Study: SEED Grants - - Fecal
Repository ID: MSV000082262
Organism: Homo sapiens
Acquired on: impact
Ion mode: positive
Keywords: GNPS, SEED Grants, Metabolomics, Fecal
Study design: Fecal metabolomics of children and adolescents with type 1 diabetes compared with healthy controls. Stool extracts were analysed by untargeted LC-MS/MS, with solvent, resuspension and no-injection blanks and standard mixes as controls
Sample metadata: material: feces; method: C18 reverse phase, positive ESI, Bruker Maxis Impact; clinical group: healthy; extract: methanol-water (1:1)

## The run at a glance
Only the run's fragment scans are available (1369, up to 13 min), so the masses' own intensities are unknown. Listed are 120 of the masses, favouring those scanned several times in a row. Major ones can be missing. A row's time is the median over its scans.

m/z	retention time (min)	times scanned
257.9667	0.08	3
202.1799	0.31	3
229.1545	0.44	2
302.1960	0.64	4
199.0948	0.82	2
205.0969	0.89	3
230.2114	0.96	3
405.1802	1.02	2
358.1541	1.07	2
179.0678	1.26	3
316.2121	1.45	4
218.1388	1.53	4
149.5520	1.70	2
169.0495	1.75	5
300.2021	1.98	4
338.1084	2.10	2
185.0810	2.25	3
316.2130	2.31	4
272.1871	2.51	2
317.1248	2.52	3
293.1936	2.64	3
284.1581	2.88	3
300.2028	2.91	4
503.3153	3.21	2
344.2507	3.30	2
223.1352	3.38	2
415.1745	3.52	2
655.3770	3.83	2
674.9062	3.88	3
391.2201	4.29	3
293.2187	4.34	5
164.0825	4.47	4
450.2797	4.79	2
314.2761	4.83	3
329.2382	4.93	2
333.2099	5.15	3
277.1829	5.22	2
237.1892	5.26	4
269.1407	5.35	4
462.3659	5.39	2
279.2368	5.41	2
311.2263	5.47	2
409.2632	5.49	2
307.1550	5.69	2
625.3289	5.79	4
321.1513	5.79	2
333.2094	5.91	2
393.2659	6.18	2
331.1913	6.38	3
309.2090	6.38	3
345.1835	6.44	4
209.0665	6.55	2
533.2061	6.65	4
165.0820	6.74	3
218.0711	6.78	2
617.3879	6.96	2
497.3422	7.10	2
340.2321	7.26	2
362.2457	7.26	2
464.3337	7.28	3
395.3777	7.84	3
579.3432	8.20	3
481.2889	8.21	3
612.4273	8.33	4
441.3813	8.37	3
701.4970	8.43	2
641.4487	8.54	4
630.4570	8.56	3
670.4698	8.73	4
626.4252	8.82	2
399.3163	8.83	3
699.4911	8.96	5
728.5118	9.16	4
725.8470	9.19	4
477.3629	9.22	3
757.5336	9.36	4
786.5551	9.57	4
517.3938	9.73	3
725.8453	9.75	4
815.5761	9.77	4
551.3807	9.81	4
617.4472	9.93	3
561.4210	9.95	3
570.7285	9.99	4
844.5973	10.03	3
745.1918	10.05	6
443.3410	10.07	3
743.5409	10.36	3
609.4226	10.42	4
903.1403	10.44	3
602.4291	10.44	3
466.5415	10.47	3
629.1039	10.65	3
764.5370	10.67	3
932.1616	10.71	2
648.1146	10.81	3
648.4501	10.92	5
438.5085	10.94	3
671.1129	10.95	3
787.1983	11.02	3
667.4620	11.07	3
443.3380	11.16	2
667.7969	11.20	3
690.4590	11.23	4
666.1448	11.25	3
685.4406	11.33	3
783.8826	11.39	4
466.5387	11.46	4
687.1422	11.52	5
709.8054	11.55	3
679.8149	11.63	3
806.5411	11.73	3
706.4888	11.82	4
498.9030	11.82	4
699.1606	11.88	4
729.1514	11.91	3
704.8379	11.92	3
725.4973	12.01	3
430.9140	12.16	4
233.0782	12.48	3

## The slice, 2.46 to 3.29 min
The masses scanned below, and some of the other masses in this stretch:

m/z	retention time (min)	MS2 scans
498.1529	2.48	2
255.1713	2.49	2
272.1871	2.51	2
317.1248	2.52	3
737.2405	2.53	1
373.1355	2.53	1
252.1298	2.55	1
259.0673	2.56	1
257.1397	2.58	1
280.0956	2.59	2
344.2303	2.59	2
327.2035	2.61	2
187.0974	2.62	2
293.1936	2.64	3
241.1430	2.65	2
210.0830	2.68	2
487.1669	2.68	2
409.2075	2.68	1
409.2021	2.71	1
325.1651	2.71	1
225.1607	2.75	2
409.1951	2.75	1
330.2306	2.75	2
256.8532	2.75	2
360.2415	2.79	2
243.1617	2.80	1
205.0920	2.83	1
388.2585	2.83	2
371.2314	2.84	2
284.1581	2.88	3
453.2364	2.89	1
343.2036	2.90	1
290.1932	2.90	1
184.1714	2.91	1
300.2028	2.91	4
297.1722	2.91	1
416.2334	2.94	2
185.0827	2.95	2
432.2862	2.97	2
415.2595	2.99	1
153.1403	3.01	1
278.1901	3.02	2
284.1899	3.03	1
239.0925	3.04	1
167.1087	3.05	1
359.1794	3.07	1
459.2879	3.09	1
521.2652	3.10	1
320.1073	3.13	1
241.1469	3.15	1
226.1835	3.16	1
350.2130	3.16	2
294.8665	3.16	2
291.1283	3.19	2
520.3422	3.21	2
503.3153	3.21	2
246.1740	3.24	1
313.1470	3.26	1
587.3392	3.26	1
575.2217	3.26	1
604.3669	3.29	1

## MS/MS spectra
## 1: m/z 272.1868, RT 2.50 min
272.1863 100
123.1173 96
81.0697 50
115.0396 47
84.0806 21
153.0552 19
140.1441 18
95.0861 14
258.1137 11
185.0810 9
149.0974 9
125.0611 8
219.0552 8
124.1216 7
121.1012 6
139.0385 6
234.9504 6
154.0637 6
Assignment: Likely formula C14H25NO4 ([M+H]+, ion C14H26NO4+). (p = 0.91).
Peaks:
81.0697 = C6H9+
84.0806 = C5H10N+
95.0861 = C7H11+
115.0396 = C5H7O3+
121.1012 = C9H13+
123.1173 = C9H15+
125.0611 = C7H9O2+
139.0385 = C7H7O3+
140.1441 = C9H18N+
149.0974 = C10H13O+
185.0810 = C9H13O4+ loss of C5H13N
272.1863 = C14H26NO4+ (precursor)
Ranked candidates for C14H25NO4 [M+H]+:
COC(=O)CCC(=O)OC1CC(C)(C)NC(C)(C)C1: 38%
CC1(C)CC(OC(=O)CCCC(=O)O)CC(C)(C)N1: 37%
something else: 25%

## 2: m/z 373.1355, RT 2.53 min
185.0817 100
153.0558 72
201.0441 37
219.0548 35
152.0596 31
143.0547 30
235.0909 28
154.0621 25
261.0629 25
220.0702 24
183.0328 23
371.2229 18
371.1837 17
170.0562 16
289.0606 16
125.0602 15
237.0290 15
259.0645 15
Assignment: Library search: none. Candidate ion formulas, none certain: C14H21N4O8+ 0.10. Precursor loses C8H13NO5 to 170.0562.

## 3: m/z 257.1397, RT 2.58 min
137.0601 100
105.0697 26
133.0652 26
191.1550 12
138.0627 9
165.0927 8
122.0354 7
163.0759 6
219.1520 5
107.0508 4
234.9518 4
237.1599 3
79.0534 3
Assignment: Likely formula C13H20O5 ([M+H]+, ion C13H21O5+). (p = 0.96).
Peaks:
105.0697 = C8H9+
107.0508 = C7H7O+
133.0652 = C9H9O+
137.0601 = C8H9O2+
163.0759 = C10H11O2+
165.0927 = C10H13O2+ loss of C3H8O3
Ranked candidates for C13H20O5 [M+H]+:
2-[4-(3-Hydroxypropyl)-2-methoxyphenoxy]-1,3-propanediol, COc1cc(CCCO)ccc1OC(CO)CO: 50%
something else: 50%

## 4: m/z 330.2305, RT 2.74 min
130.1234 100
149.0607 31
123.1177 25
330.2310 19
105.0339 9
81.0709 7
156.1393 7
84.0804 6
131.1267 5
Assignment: Likely formula C17H31NO5 ([M+H]+, ion C17H32NO5+). (p = 0.95).
Peaks:
81.0709 = C6H9+
84.0804 = C5H10N+
105.0339 = C7H5O+
123.1177 = C9H15+
130.1234 = C7H16NO+
149.0607 = C9H9O2+
156.1393 = C9H18NO+
330.2310 = C17H32NO5+ (precursor)

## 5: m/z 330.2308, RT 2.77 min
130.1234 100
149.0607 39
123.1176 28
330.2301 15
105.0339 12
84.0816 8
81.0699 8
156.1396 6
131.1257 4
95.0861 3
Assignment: Likely formula C17H31NO5 ([M+H]+, ion C17H32NO5+). (p = 0.94).
Peaks:
81.0699 = C6H9+
84.0816 = C5H10N+
105.0339 = C7H5O+
123.1176 = C9H15+
130.1234 = C7H16NO+
149.0607 = C9H9O2+
156.1396 = C9H18NO+
330.2301 = C17H32NO5+ (precursor)

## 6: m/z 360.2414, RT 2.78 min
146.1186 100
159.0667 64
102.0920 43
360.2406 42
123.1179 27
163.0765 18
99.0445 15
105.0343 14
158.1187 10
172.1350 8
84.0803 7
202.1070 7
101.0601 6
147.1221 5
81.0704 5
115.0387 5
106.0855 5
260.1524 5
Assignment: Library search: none. Candidate ion formulas, none certain: C18H34NO6+ 0.33. Small ions: 123.1179 C9H15+, 84.0803 C5H10N+.

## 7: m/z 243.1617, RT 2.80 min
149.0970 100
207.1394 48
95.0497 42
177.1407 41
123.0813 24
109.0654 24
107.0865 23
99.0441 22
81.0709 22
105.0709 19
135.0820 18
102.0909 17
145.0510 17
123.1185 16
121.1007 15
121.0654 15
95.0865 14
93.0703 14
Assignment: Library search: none. Formula: undetermined. Precursor loses 2 H2O to 207.1394. Small ions: 123.1185 C9H15+, 107.0865 C8H11+, 95.0865 C7H11+, 81.0709 C6H9+.

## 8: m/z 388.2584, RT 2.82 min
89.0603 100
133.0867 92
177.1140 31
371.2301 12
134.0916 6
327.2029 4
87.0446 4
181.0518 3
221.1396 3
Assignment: Octaethylene glycol, OCCOCCOCCOCCOCCOCCOCCOCCO; C16H34O9, [M+NH4]+. No standard was run. (p = 0.93).
Peaks:
87.0446 = C4H7O2+
89.0603 = C4H9O2+ from *CCOCCO
133.0867 = C6H13O3+ from *CCOCCOCCO
177.1140 = C8H17O4+ from *CCOCCOCCOCCO
327.2029 = C14H31O8+ from *OCCOCCOCCOCCOCCOCCOCCO
371.2301 = C16H35O9+ loss of NH3
Ranked candidates for C16H34O9 [M+NH4]+:
Octaethylene glycol, OCCOCCOCCOCCOCCOCCOCCOCCO: 93%
something else: 7%

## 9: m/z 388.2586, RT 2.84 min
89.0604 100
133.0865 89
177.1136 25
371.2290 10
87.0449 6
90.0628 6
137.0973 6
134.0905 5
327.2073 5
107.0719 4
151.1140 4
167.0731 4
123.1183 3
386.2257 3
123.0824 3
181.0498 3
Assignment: Octaethylene glycol, OCCOCCOCCOCCOCCOCCOCCOCCO; C16H34O9, [M+NH4]+. No standard was run. (p = 0.91).
Peaks:
87.0449 = C4H7O2+
89.0604 = C4H9O2+ from *CCOCCO
107.0719 = C4H11O3+ from *OCCOCCO
133.0865 = C6H13O3+ from *CCOCCOCCO
137.0973 = C9H13O+
177.1136 = C8H17O4+ from *CCOCCOCCOCCO
371.2290 = C16H35O9+ loss of NH3
Ranked candidates for C16H34O9 [M+NH4]+:
Octaethylene glycol, OCCOCCOCCOCCOCCOCCOCCOCCO: 91%
something else: 9%

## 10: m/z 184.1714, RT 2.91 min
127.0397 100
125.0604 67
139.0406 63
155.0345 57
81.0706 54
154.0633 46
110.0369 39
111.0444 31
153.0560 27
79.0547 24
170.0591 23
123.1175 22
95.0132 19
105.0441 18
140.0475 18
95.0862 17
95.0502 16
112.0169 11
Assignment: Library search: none. Formula: undetermined. Small ions: 81.0706 C6H9+.

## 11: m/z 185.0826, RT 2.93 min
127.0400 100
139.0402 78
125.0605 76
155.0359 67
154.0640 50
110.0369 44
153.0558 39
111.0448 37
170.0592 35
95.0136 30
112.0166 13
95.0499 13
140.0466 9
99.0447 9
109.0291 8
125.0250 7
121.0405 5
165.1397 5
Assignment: Likely formula C9H12O4 ([M+H]+, ion C9H13O4+). (p = 0.98).
Peaks:
95.0136 = C5H3O2+ loss of C4H10O2
95.0499 = C6H7O+ loss of C3H6O3
99.0447 = C5H7O2+ loss of C4H6O2
109.0291 = C6H5O2+ loss of C3H8O2
111.0448 = C6H7O2+ loss of C3H6O2
125.0250 = C6H5O3+ loss of C3H8O
125.0605 = C7H9O2+ loss of C2H4O2
127.0400 = C6H7O3+ loss of C3H6O
139.0402 = C7H7O3+ loss of C2H6O
153.0558 = C8H9O3+ loss of CH4O
155.0359 = C7H7O4+ loss of C2H6
Ranked candidates for C9H12O4 [M+H]+:
3,4,5-Trimethoxyphenol, COc1cc(O)cc(OC)c1OC: 18%
2,4,5-trimethoxyphenol, COc1cc(OC)c(OC)cc1O: 18%
2,3,5-trimethoxyphenol, COc1cc(O)c(OC)c(OC)c1: 6%
2,4,6-trimethoxycyclohexa-2,5-dien-1-one, COC1=CC(OC)C=C(OC)C1=O: 5%
something else: 53%

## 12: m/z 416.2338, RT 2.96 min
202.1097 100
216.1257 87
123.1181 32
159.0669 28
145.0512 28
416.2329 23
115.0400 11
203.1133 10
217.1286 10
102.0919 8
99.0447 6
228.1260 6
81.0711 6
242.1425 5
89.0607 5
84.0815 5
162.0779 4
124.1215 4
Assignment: Likely formula C20H33NO8 ([M+H]+, ion C20H34NO8+). (p = 0.96).
Peaks:
81.0711 = C6H9+
84.0815 = C5H10N+
89.0607 = C4H9O2+
99.0447 = C5H7O2+
102.0919 = C5H12NO+
115.0400 = C5H7O3+
123.1181 = C9H15+
145.0512 = C6H9O4+
159.0669 = C7H11O4+
202.1097 = C9H16NO4+
216.1257 = C10H18NO4+
228.1260 = C11H18NO4+
416.2329 = C20H34NO8+ (precursor)

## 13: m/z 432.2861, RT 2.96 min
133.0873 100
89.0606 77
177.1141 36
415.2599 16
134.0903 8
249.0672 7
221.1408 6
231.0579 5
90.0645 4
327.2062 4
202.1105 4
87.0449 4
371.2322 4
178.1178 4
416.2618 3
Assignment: Likely Nonaethylene glycol, OCCOCCOCCOCCOCCOCCOCCOCCOCCO (C18H38O10, [M+NH4]+). (p = 0.86).
Peaks:
89.0606 = C4H9O2+ from *CCOCCO
133.0873 = C6H13O3+ from *CCOCCOCCO
177.1141 = C8H17O4+ from *CCOCCOCCOCCO
221.1408 = C10H21O5+ from *CCOCCOCCOCCOCCO
Ranked candidates for C18H38O10 [M+NH4]+:
Nonaethylene glycol, OCCOCCOCCOCCOCCOCCOCCOCCOCCO: 86%
something else: 14%

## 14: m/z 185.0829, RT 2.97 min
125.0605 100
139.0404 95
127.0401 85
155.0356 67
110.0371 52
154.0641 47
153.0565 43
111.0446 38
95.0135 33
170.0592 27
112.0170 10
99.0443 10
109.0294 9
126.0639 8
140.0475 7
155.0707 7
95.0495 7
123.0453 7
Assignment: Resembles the [M+H]+ spectrum of 1,2,3-trimethoxybenzene (COc1cccc(OC)c1OC, m/z 169.0859); the precursor differs by +O. Ion C9H13O4+, neutral C9H12O4. The scaffold is a hypothesis.
Peaks:
95.0135 = C5H3O2+ loss of C4H10O2
95.0495 = C6H7O+ loss of C3H6O3
99.0443 = C5H7O2+ loss of C4H6O2
109.0294 = C6H5O2+ loss of C3H8O2
111.0446 = C6H7O2+ loss of C3H6O2
123.0453 = C7H7O2+ loss of C2H6O2
125.0605 = C7H9O2+ loss of C2H4O2
127.0401 = C6H7O3+ loss of C3H6O
139.0404 = C7H7O3+ loss of C2H6O
155.0356 = C7H7O4+ loss of C2H6
155.0707 = C8H11O3+ loss of CH2O

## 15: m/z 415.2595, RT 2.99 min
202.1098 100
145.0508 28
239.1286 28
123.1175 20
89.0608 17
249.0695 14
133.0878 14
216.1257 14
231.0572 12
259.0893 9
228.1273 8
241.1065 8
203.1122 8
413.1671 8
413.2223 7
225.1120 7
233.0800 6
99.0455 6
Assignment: Comes out with scan 13, and together they fit one molecule, C18H38O10, as [M+NH4]+ there and [M+H]+ here. The ion is then C18H39O10+.

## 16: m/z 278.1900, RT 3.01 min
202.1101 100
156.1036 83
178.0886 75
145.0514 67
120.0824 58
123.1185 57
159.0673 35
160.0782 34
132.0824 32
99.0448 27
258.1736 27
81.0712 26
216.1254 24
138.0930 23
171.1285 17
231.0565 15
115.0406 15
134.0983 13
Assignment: Tentative composition C15H24N3O2+. This scan alone may not settle the call. (p = 0.64).
Peaks:
81.0712 = C6H9+
99.0448 = C5H7O2+
120.0824 = C8H10N+
123.1185 = C9H15+
132.0824 = C9H10N+
134.0983 = C9H12N+
138.0930 = C8H12NO+
156.1036 = C8H14NO2+
178.0886 = C10H12NO2+

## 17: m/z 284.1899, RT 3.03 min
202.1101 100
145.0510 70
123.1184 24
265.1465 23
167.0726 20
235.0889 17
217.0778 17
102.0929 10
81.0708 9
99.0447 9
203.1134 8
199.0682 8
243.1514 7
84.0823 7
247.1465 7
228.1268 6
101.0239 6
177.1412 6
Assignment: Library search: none. Formula: undetermined. Small ions: 123.1184 C9H15+, 84.0823 C5H10N+, 81.0708 C6H9+.

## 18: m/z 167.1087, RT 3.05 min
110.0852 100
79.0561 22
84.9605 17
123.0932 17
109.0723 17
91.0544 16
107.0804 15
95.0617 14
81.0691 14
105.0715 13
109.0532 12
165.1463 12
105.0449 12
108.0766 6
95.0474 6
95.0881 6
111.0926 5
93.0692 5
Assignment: Tentative composition C10H15O2+. This scan alone may not settle the call. Some main peaks are unassigned, so the spectrum may be mixed.

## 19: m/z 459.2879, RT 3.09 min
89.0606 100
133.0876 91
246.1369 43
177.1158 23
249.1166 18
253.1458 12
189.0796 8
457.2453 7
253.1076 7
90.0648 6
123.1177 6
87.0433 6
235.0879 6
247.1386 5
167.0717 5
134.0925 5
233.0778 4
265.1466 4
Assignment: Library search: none. Formula: undetermined. Small ions: 123.1177 C9H15+, 89.0606 C4H9O2+, 87.0433 C4H7O2+.

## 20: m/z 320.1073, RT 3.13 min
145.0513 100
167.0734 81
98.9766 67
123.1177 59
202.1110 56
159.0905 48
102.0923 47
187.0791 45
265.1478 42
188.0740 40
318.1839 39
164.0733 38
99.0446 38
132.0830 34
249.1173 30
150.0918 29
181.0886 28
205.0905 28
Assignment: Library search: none. Candidate ion formulas, none certain: C15H18N3O3S+ 0.73. Top candidate: [M+H]+ of C15H17N3O3S. Assuming C15H18N3O3S+: peaks explained: 188.0740 C8H14NO2S+, 187.0791 C9H15O2S+, 159.0905 C10H11N2+, 150.0918 C9H12NO+, 123.1177 C9H15+, 102.0923 C5H12NO+, 99.0446 C5H7O2+.

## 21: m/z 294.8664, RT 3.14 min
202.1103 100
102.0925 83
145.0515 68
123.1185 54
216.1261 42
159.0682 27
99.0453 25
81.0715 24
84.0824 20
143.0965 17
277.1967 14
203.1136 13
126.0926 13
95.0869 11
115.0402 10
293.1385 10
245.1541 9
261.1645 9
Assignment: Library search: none. Formula: undetermined. Small ions: 84.0824 C5H10N+, 81.0715 C6H9+.

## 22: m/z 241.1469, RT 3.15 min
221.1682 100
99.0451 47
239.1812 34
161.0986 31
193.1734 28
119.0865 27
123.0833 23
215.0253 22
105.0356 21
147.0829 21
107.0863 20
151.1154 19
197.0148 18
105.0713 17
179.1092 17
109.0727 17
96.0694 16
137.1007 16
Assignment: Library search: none. Formula: undetermined. Small ions: 107.0863 C8H11+.

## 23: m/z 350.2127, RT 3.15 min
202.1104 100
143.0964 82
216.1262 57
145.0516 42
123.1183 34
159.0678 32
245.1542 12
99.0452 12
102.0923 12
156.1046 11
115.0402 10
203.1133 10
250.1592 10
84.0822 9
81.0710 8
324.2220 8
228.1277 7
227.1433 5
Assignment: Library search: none. Formula: undetermined. Small ions: 123.1183 C9H15+, 84.0822 C5H10N+, 81.0710 C6H9+.

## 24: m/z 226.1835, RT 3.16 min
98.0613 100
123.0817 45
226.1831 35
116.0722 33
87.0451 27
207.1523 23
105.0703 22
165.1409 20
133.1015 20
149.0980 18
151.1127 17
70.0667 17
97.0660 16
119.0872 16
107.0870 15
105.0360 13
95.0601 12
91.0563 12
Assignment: Likely formula C13H23NO2 ([M+H]+, ion C13H24NO2+). (p = 0.74).
Peaks:
70.0667 = C4H8N+
87.0451 = C4H7O2+
91.0563 = C7H7+
97.0660 = C6H9O+
98.0613 = C5H8NO+
105.0703 = C8H9+
107.0870 = C8H11+
116.0722 = C5H10NO2+
119.0872 = C9H11+
123.0817 = C8H11O+
133.1015 = C10H13+
149.0980 = C10H13O+
151.1127 = C10H15O+ loss of C3H9NO
226.1831 = C13H24NO2+ (precursor)
Ranked candidates for C13H23NO2 [M+H]+:
CC(C)(C)C1=CCN(CCCC(=O)O)CC1 (in silico): 11%
something else: 89%

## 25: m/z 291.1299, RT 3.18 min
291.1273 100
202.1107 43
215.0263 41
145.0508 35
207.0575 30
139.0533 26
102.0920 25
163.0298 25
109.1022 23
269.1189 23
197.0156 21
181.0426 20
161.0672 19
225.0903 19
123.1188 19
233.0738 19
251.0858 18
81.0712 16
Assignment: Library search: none. Formula: undetermined. Small ions: 123.1188 C9H15+, 109.1022 C8H13+, 81.0712 C6H9+.

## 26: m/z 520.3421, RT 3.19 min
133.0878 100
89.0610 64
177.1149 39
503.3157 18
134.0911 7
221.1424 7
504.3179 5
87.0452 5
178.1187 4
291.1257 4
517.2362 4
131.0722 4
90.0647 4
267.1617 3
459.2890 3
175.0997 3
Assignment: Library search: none. Candidate ion formulas, none certain: C28H46N3O6+ 0.11. Precursor loses NH3 to 503.3157. Small ions: 89.0610 C4H9O2+.

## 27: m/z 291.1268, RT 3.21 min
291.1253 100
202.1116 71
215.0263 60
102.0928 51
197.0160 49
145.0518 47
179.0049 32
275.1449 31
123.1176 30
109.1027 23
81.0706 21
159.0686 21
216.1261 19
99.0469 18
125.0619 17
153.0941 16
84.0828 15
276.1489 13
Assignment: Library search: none. Formula: undetermined. Small ions: 123.1176 C9H15+, 109.1027 C8H13+, 84.0828 C5H10N+, 81.0706 C6H9+.

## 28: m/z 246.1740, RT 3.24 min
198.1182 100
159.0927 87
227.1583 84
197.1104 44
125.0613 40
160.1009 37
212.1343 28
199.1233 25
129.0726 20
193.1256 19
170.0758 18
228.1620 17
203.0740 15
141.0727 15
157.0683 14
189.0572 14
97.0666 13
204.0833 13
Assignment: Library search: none. Formula: undetermined. Small ions: 97.0666 C6H9O+.

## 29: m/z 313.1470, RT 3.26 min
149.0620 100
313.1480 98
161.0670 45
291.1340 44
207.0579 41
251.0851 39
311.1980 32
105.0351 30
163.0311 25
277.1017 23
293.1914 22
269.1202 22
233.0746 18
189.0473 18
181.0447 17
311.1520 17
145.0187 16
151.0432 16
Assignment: Tentative composition C19H21O4+. This scan alone may not settle the call. Some main peaks are unassigned, so the spectrum may be mixed.

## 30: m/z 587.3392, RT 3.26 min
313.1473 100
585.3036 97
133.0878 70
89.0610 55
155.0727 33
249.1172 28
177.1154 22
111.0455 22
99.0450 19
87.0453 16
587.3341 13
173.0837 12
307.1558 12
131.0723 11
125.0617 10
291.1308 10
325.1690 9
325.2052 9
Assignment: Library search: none. Formula: undetermined. Small ions: 125.0617 C7H9O2+, 89.0610 C4H9O2+, 87.0453 C4H7O2+.

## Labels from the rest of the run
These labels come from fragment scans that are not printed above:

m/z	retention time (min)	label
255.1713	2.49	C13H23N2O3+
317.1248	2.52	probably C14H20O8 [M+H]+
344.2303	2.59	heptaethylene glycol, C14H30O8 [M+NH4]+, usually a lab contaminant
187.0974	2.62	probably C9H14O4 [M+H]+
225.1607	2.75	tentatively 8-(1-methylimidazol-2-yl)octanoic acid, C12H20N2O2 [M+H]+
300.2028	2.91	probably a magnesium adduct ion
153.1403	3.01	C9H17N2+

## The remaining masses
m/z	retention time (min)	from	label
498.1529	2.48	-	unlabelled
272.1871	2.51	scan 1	probably C14H25NO4 [M+H]+
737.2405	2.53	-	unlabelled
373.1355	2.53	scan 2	unlabelled
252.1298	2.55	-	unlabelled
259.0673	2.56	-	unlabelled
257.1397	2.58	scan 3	probably C13H20O5 [M+H]+
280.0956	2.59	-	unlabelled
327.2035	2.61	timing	probably [M+H]+ of the molecule that gives 344.2303 (heptaethylene glycol), usually a lab contaminant
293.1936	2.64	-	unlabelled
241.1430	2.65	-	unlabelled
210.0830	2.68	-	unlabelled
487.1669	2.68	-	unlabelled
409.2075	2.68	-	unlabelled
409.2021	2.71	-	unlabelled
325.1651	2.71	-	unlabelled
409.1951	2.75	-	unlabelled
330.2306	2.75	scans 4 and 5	probably C17H31NO5 [M+H]+
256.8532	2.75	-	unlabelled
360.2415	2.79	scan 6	unlabelled
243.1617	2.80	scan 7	unlabelled
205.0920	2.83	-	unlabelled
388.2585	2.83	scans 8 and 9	Octaethylene glycol, C16H34O9 [M+NH4]+, usually a lab contaminant
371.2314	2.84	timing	probably [M+H]+ of the molecule that gives 388.2585 (Octaethylene glycol), usually a lab contaminant
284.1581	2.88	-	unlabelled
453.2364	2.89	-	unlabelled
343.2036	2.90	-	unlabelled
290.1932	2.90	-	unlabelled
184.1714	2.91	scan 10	unlabelled
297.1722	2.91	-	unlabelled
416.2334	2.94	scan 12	probably C20H33NO8 [M+H]+
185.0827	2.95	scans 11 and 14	probably C9H12O4 [M+H]+
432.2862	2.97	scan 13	likely Nonaethylene glycol, C18H38O10 [M+NH4]+, usually a lab contaminant
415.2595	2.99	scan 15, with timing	probably [M+H]+ of the molecule that gives 432.2862 (likely Nonaethylene glycol), usually a lab contaminant
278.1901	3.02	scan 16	tentatively C15H24N3O2+
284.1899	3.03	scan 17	unlabelled
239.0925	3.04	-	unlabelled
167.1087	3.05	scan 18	tentatively C10H15O2+ (the spectrum may be mixed)
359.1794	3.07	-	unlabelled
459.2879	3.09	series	likely an ethoxylated polymer, in a series 44.026 Da apart in neutral mass
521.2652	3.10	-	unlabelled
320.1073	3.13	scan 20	unlabelled
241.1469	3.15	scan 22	unlabelled
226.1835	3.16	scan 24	probably C13H23NO2 [M+H]+
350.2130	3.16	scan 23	unlabelled
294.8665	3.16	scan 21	unlabelled
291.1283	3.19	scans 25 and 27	unlabelled
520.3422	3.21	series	likely an ethoxylated polymer, in a series 44.026 Da apart in neutral mass
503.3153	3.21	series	likely an ethoxylated polymer, in a series 44.026 Da apart in neutral mass
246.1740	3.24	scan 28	unlabelled
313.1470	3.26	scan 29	tentatively C19H21O4+ (the spectrum may be mixed)
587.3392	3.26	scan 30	unlabelled
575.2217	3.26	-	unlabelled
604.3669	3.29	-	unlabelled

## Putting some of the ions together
- At 2.59 min, 2 masses probably come from one molecule, heptaethylene glycol (C14H30O8), usually a lab contaminant: 344.2303 [M+NH4]+ and 327.2035 [M+H]+.
- At 2.83 min, 2 masses probably come from one molecule, Octaethylene glycol (C16H34O9), usually a lab contaminant: 388.2585 [M+NH4]+ and 371.2314 [M+H]+.
- At 2.97 min, 2 masses probably come from one molecule, likely Nonaethylene glycol (C18H38O10), usually a lab contaminant: 432.2862 [M+NH4]+ and 415.2595 [M+H]+.